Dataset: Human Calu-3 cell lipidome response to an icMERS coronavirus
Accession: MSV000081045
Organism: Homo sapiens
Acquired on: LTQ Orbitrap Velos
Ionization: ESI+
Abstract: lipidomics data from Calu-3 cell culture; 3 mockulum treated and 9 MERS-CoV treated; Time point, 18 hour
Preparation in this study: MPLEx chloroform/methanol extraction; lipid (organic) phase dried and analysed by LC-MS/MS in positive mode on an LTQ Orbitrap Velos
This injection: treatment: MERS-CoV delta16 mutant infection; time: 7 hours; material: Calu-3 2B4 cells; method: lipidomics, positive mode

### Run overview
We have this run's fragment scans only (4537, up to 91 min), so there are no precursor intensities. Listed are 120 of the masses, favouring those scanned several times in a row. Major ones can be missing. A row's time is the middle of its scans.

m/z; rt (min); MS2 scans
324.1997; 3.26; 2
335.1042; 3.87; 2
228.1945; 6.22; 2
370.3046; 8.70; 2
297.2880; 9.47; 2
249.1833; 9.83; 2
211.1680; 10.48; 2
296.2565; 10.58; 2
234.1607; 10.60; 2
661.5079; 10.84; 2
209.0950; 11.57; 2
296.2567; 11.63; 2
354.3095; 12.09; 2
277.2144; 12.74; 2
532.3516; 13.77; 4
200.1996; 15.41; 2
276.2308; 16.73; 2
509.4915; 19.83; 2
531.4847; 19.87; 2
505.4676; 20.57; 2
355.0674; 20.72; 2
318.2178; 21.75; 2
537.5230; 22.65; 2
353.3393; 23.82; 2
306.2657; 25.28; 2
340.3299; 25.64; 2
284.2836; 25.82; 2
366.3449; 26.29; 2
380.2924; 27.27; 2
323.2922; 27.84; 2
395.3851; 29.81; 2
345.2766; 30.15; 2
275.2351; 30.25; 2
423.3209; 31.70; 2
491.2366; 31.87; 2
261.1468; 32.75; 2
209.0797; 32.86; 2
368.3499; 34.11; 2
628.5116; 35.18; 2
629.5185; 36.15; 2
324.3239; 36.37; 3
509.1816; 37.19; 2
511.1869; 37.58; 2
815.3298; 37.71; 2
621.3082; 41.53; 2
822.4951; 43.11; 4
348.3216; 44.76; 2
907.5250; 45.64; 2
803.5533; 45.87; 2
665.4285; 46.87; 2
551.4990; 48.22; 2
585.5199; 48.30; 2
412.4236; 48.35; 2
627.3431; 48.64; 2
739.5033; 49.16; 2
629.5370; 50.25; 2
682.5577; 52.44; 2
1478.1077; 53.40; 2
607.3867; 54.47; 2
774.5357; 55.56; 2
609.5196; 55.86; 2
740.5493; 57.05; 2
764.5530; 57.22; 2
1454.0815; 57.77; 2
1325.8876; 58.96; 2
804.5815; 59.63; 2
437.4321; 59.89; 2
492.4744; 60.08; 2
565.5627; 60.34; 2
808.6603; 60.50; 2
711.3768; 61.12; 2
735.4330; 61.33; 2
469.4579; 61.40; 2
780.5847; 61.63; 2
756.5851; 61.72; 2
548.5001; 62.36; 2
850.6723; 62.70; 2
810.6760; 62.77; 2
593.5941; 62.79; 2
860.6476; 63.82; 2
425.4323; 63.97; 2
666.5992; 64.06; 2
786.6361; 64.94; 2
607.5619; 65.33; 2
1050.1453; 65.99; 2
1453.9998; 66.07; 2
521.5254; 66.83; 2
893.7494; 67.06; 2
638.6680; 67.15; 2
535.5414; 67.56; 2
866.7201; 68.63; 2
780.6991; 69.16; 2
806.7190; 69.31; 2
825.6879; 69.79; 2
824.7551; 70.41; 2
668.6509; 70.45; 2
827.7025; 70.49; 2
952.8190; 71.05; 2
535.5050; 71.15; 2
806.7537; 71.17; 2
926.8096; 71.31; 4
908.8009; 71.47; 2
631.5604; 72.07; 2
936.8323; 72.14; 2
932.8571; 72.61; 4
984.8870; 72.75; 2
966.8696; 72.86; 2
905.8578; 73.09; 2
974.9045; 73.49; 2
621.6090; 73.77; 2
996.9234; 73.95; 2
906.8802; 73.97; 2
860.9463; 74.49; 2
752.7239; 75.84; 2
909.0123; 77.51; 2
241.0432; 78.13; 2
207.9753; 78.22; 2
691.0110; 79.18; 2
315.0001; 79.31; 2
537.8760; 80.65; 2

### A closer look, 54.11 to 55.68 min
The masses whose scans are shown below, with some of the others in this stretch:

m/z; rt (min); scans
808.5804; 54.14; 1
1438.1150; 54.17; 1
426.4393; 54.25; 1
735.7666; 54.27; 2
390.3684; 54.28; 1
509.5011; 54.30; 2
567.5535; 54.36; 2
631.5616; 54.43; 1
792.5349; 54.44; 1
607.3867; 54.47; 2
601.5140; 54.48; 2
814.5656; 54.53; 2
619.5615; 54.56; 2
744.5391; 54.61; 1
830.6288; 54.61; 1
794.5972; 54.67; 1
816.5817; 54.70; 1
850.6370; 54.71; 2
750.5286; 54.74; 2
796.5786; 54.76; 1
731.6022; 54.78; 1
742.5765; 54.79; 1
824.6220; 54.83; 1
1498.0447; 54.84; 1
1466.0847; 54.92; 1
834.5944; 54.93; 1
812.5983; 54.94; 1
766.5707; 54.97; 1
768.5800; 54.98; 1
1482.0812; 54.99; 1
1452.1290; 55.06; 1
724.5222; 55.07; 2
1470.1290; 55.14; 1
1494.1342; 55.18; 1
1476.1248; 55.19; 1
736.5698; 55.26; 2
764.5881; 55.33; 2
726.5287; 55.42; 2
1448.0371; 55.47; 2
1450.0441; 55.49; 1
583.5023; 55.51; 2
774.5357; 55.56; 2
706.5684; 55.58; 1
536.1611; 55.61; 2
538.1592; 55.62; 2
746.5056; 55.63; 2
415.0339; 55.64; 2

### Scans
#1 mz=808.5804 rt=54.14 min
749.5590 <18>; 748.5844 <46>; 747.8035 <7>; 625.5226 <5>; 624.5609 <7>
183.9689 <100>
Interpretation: Ion formula probably C46H83NO8P+. Some main peaks are unassigned, so the spectrum may be mixed.

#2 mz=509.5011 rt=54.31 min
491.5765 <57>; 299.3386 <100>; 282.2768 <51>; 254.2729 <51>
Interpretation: The ion is C32H65N2O2+. A better scan would help confirm this. Some main peaks are unassigned, so the spectrum may be mixed.

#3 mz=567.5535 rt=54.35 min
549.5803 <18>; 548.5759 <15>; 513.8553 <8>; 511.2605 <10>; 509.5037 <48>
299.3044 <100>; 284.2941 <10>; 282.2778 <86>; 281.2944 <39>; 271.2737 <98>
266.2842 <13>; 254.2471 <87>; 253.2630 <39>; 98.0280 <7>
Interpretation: Likely inorganic or metal-containing ion. A better scan would help confirm this. Confidence 0.78.

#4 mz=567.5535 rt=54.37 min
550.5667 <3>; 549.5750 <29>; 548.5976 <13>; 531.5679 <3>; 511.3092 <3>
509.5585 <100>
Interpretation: Likely inorganic or metal-containing ion. A better scan would help confirm this. Confidence 0.78.

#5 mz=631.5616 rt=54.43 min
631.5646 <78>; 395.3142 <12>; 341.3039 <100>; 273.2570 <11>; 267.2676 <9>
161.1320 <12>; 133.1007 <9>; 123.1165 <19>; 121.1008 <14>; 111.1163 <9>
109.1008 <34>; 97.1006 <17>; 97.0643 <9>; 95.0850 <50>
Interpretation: Likely formula C41H76O5 ([M+H-H2O]+, ion C41H75O4+). Confidence 0.91. Class: Glycerolipids.
Fragment ions:
95.0850 C7H11+
97.0643 C6H9O+
97.1006 C7H13+
109.1008 C8H13+
111.1163 C8H15+
121.1008 C9H13+
123.1165 C9H15+
133.1007 C10H13+
161.1320 C12H17+
267.2676 C18H35O+
273.2570 C20H33+
341.3039 C21H41O3+
395.3142 C24H43O4+
631.5646 C41H75O4+ (precursor)

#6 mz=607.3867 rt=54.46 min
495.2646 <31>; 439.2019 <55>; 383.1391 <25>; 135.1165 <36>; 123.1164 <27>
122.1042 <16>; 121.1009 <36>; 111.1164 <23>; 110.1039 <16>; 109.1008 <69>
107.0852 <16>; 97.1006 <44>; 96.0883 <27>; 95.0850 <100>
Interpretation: Likely formula C38H55O4P ([M+H]+, ion C38H56O4P+). A better scan would help confirm this. Confidence 0.79.
Fragment ions:
95.0850 C7H11+
97.1006 C7H13+
107.0852 C8H11+
109.1008 C8H13+
111.1164 C8H15+
121.1009 C9H13+
123.1164 C9H15+
135.1165 C10H15+
383.1391 C22H24O4P+
439.2019 C26H32O4P+
495.2646 C30H40O4P+
Chance of each structure for C38H55O4P [M+H]+:
CC(C)(C)c1ccc(OP(=O)(Oc2ccc(C(C)(C)C)cc2C(C)(C)C)Oc2ccc(C(C)(C)C)cc2C(C)(C)C)cc1 (in silico) (11%)
(2-tert-butylphenyl) bis(2,4-ditert-butylphenyl) phosphate, CC(C)(C)c1ccc(OP(=O)(Oc2ccccc2C(C)(C)C)Oc2ccc(C(C)(C)C)cc2C(C)(C)C)c(C(C)(C)C)c1 (3%)
not listed (86%)

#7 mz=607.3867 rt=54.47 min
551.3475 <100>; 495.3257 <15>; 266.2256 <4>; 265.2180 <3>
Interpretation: Ion formula probably C38H56O4P+. A better scan would help confirm this.

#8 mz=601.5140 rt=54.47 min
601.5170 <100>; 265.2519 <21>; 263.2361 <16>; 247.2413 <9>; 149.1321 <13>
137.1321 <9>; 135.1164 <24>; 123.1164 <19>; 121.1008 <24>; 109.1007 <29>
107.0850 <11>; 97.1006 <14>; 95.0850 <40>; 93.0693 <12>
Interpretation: Likely formula C39H70O5 ([M+H-H2O]+, ion C39H69O4+). Confidence 0.84.
Fragment ions:
93.0693 C7H9+
95.0850 C7H11+
97.1006 C7H13+
107.0850 C8H11+
109.1007 C8H13+
121.1008 C9H13+
123.1164 C9H15+
135.1164 C10H15+
137.1321 C10H17+
149.1321 C11H17+
247.2413 C18H31+
263.2361 C18H31O+
265.2519 C18H33O+
601.5170 C39H69O4+ (precursor)

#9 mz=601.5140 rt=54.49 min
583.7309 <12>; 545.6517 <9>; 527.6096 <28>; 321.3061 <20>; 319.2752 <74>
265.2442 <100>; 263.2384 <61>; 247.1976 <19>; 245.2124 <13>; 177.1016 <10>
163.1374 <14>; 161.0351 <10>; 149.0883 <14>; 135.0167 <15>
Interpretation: Ion formula probably C39H69O4+. A better scan would help confirm this.

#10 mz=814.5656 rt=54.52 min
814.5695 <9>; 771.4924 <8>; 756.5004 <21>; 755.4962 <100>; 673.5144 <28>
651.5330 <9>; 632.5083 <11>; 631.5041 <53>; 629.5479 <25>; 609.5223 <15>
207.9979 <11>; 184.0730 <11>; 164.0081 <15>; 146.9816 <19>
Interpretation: Likely formula C46H82NO7P ([M+Na]+, ion C46H82NNaO7P+). Confidence 0.74. Class: Glycerophospholipids. A better scan would help confirm this.
Fragment ions:
146.9816 C2H5NaO4P+
164.0081 C2H8NNaO4P+
207.9979 C3H8NNaO6P+
755.4962 C43H73NaO7P+ loss of C3H9N
814.5695 C46H82NNaO7P+ (precursor)

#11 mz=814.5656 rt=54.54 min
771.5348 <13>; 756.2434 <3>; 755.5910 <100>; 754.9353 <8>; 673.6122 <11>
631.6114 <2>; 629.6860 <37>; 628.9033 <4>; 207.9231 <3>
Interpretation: Ion formula probably C46H82NNaO7P+. A better scan would help confirm this. Some main peaks are unassigned, so the spectrum may be mixed.

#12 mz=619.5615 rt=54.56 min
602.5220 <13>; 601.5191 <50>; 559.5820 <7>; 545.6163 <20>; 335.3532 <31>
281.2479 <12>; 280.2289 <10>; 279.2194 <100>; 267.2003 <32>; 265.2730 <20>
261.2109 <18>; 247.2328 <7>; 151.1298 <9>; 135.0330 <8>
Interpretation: Ion formula probably C40H75O4+.

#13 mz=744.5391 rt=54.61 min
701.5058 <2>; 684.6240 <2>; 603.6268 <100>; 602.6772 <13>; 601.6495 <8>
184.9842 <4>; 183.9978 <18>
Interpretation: Ion formula probably C41H77NO8P+. What was isolated is the M+2 isotope of that ion.

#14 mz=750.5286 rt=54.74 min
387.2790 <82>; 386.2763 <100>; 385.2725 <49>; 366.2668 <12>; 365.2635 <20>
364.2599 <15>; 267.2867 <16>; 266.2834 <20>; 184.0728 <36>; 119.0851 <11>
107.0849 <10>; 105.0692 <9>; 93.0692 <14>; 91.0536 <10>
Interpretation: Low-mass fragments fit 119.0851 C9H11+, 107.0849 C8H11+, 105.0692 C8H9+, 93.0692 C7H9+, 91.0536 C7H7+.

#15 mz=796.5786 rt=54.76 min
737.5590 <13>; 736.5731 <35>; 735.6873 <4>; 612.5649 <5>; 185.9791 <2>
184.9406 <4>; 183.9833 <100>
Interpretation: Ion formula probably C45H83NO8P+. A better scan would help confirm this. Some main peaks are unassigned, so the spectrum may be mixed.

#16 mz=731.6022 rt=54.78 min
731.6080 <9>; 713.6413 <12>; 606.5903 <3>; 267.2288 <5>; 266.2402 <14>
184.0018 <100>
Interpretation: The ion is C41H84N2O6P+. A better scan would help confirm this.

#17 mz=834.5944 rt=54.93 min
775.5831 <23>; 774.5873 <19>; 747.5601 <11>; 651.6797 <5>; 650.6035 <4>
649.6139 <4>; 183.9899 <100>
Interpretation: Ion formula probably C48H85NO8P+. A better scan would help confirm this. Some main peaks are unassigned, so the spectrum may be mixed.

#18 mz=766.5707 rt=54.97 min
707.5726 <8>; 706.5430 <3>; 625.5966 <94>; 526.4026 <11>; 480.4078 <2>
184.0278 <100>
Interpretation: A weak lead: PC 36:3, C44H82NO8P, [M+H-H2O]+. A better scan would help confirm this. Confidence 0.69.
Fragment ions:
184.0278 C8H9O3P+•
526.4026 C30H57NO4P+
707.5726 C43H80O5P+ loss of CHNO2

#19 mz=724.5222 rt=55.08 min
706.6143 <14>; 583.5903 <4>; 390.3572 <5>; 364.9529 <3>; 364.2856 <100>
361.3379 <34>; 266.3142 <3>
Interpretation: Ion formula probably C41H75NO7P+. A better scan would help confirm this.

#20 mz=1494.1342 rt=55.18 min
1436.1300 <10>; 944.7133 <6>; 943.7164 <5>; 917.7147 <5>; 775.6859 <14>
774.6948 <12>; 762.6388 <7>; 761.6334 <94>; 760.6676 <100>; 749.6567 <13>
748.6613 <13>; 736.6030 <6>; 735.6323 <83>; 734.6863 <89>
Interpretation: Ion formula probably C80H164N2NaO16P2+. Another ion of the same compound would help confirm this. Some main peaks are unassigned, so the spectrum may be mixed.

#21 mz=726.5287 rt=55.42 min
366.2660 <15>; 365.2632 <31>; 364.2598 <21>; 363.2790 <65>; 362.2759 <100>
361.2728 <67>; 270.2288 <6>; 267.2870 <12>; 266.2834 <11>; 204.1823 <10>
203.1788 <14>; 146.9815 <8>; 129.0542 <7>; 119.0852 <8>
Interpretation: Ion formula probably C41H75NO7P+. What was isolated is the M+2 isotope of that ion. Confidence 0.78.

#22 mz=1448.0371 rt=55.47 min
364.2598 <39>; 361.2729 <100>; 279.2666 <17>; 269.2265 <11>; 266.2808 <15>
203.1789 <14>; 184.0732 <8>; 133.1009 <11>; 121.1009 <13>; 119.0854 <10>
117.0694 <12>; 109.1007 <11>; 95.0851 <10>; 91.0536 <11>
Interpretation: A weak lead: PE O-36:5, C41H74NO7P, [2M+H]+. Another ion of the same compound would help confirm this. Confidence 0.50.
Fragment ions:
91.0536 C7H7+
95.0851 C7H11+
109.1007 C8H13+
117.0694 C9H9+
119.0854 C9H11+
121.1009 C9H13+
133.1009 C10H13+
184.0732 C5H15NO4P+
203.1789 C15H23+
279.2666 C19H35O+
361.2729 C23H37O3+
364.2598 C18H39NO4P+

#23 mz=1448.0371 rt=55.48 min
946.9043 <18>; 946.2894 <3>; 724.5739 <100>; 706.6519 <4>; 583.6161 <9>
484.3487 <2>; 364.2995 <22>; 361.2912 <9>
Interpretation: Ion formula probably C82H149N2O14P2+. Another ion of the same compound would help confirm this. Some main peaks are unassigned, so the spectrum may be mixed.

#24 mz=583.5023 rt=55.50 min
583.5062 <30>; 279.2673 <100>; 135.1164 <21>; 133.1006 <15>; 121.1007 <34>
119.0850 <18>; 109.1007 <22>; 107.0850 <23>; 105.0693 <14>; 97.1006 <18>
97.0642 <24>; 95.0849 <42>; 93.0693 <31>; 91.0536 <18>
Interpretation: Ion formula probably C39H67O3+. Confidence 0.51.
Fragment ions:
91.0536 C7H7+
93.0693 C7H9+
95.0849 C7H11+
97.0642 C6H9O+
97.1006 C7H13+
105.0693 C8H9+
107.0850 C8H11+
109.1007 C8H13+
119.0850 C9H11+
121.1007 C9H13+
133.1006 C10H13+
135.1164 C10H15+
279.2673 C19H35O+
583.5062 C39H67O3+ (precursor)

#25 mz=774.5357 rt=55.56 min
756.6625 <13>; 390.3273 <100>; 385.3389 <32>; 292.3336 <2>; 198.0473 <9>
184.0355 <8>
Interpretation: Ion formula probably C45H77NO7P+. Confidence 0.89. Class: Glycerophospholipids. A better scan would help confirm this.
Fragment ions:
184.0355 C4H11NO5P+

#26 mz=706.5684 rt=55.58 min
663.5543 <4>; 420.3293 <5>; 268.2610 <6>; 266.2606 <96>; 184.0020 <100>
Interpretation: Ion formula probably C39H81NO7P+. A better scan would help confirm this.

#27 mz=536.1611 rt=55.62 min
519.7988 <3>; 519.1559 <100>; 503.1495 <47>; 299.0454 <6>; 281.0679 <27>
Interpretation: Likely siloxane background ion. A better scan would help confirm this. Confidence 0.93.

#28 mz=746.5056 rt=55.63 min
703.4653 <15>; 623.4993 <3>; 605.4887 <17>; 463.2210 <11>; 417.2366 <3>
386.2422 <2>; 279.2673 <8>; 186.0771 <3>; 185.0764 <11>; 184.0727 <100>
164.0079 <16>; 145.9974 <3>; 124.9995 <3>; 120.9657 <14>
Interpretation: Ion formula probably C41H74NNaO7P+. Confidence 0.72. Class: Glycerophospholipids.
Fragment ions:
164.0079 C2H8NNaO4P+
279.2673 C19H35O+
463.2210 C23H37NaO6P+
605.4887 C39H66NaO3+
703.4653 C39H69NaO7P+ loss of C2H5N

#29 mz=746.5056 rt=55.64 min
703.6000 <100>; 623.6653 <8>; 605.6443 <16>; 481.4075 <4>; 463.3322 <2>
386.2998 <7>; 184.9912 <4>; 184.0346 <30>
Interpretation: Ion formula probably C41H74NNaO7P+. A better scan would help confirm this. Some main peaks are unassigned, so the spectrum may be mixed.

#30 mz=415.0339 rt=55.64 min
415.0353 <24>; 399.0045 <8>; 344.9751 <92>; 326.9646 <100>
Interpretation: Likely inorganic or metal-containing ion. Confidence 0.80.

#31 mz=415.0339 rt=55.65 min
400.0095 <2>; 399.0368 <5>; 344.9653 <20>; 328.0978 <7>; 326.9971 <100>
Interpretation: Likely inorganic or metal-containing ion. A better scan would help confirm this. Confidence 0.78.

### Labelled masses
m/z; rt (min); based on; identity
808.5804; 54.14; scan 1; tentatively C46H83NO8P+ (the spectrum may be mixed)
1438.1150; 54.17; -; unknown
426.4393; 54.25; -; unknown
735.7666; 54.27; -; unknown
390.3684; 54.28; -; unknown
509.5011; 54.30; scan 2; probably C32H65N2O2+ (the spectrum may be mixed)
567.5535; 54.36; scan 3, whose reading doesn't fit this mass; unknown
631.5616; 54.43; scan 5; probably C41H76O5 [M+H-H2O]+
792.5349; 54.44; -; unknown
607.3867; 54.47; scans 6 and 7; probably C38H55O4P [M+H]+
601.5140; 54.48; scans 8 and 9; probably C39H70O5 [M+H-H2O]+
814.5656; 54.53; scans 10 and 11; probably C46H82NO7P [M+Na]+
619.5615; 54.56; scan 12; tentatively C40H75O4+
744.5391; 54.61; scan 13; perhaps an isotope peak of C41H77NO8P+
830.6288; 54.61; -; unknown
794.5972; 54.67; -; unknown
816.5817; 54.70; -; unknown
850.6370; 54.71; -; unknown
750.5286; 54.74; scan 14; unknown
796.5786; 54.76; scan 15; tentatively C45H83NO8P+ (the spectrum may be mixed)
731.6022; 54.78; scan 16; probably C41H84N2O6P+
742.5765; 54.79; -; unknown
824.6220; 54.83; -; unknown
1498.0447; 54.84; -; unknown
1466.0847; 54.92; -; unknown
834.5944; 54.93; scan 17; tentatively C48H85NO8P+ (the spectrum may be mixed)
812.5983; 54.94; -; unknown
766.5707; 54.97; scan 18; tentatively PC 36:3, C44H82NO8P [M+H-H2O]+
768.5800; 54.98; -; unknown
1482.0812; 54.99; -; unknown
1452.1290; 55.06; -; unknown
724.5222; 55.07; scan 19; tentatively C41H75NO7P+
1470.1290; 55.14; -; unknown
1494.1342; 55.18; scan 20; tentatively C80H164N2NaO16P2+ (the spectrum may be mixed)
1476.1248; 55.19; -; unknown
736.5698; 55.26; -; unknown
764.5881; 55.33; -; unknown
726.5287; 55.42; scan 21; perhaps an isotope peak of C41H75NO7P+
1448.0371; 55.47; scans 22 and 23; tentatively PE O-36:5, C41H74NO7P [2M+H]+
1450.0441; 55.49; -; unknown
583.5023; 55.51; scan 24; tentatively C39H67O3+
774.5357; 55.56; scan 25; tentatively C45H77NO7P+
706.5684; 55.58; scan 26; tentatively C39H81NO7P+
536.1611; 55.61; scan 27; probably a siloxane background ion
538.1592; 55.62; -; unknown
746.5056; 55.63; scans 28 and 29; tentatively C41H74NNaO7P+
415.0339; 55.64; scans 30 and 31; probably an inorganic or metal-containing ion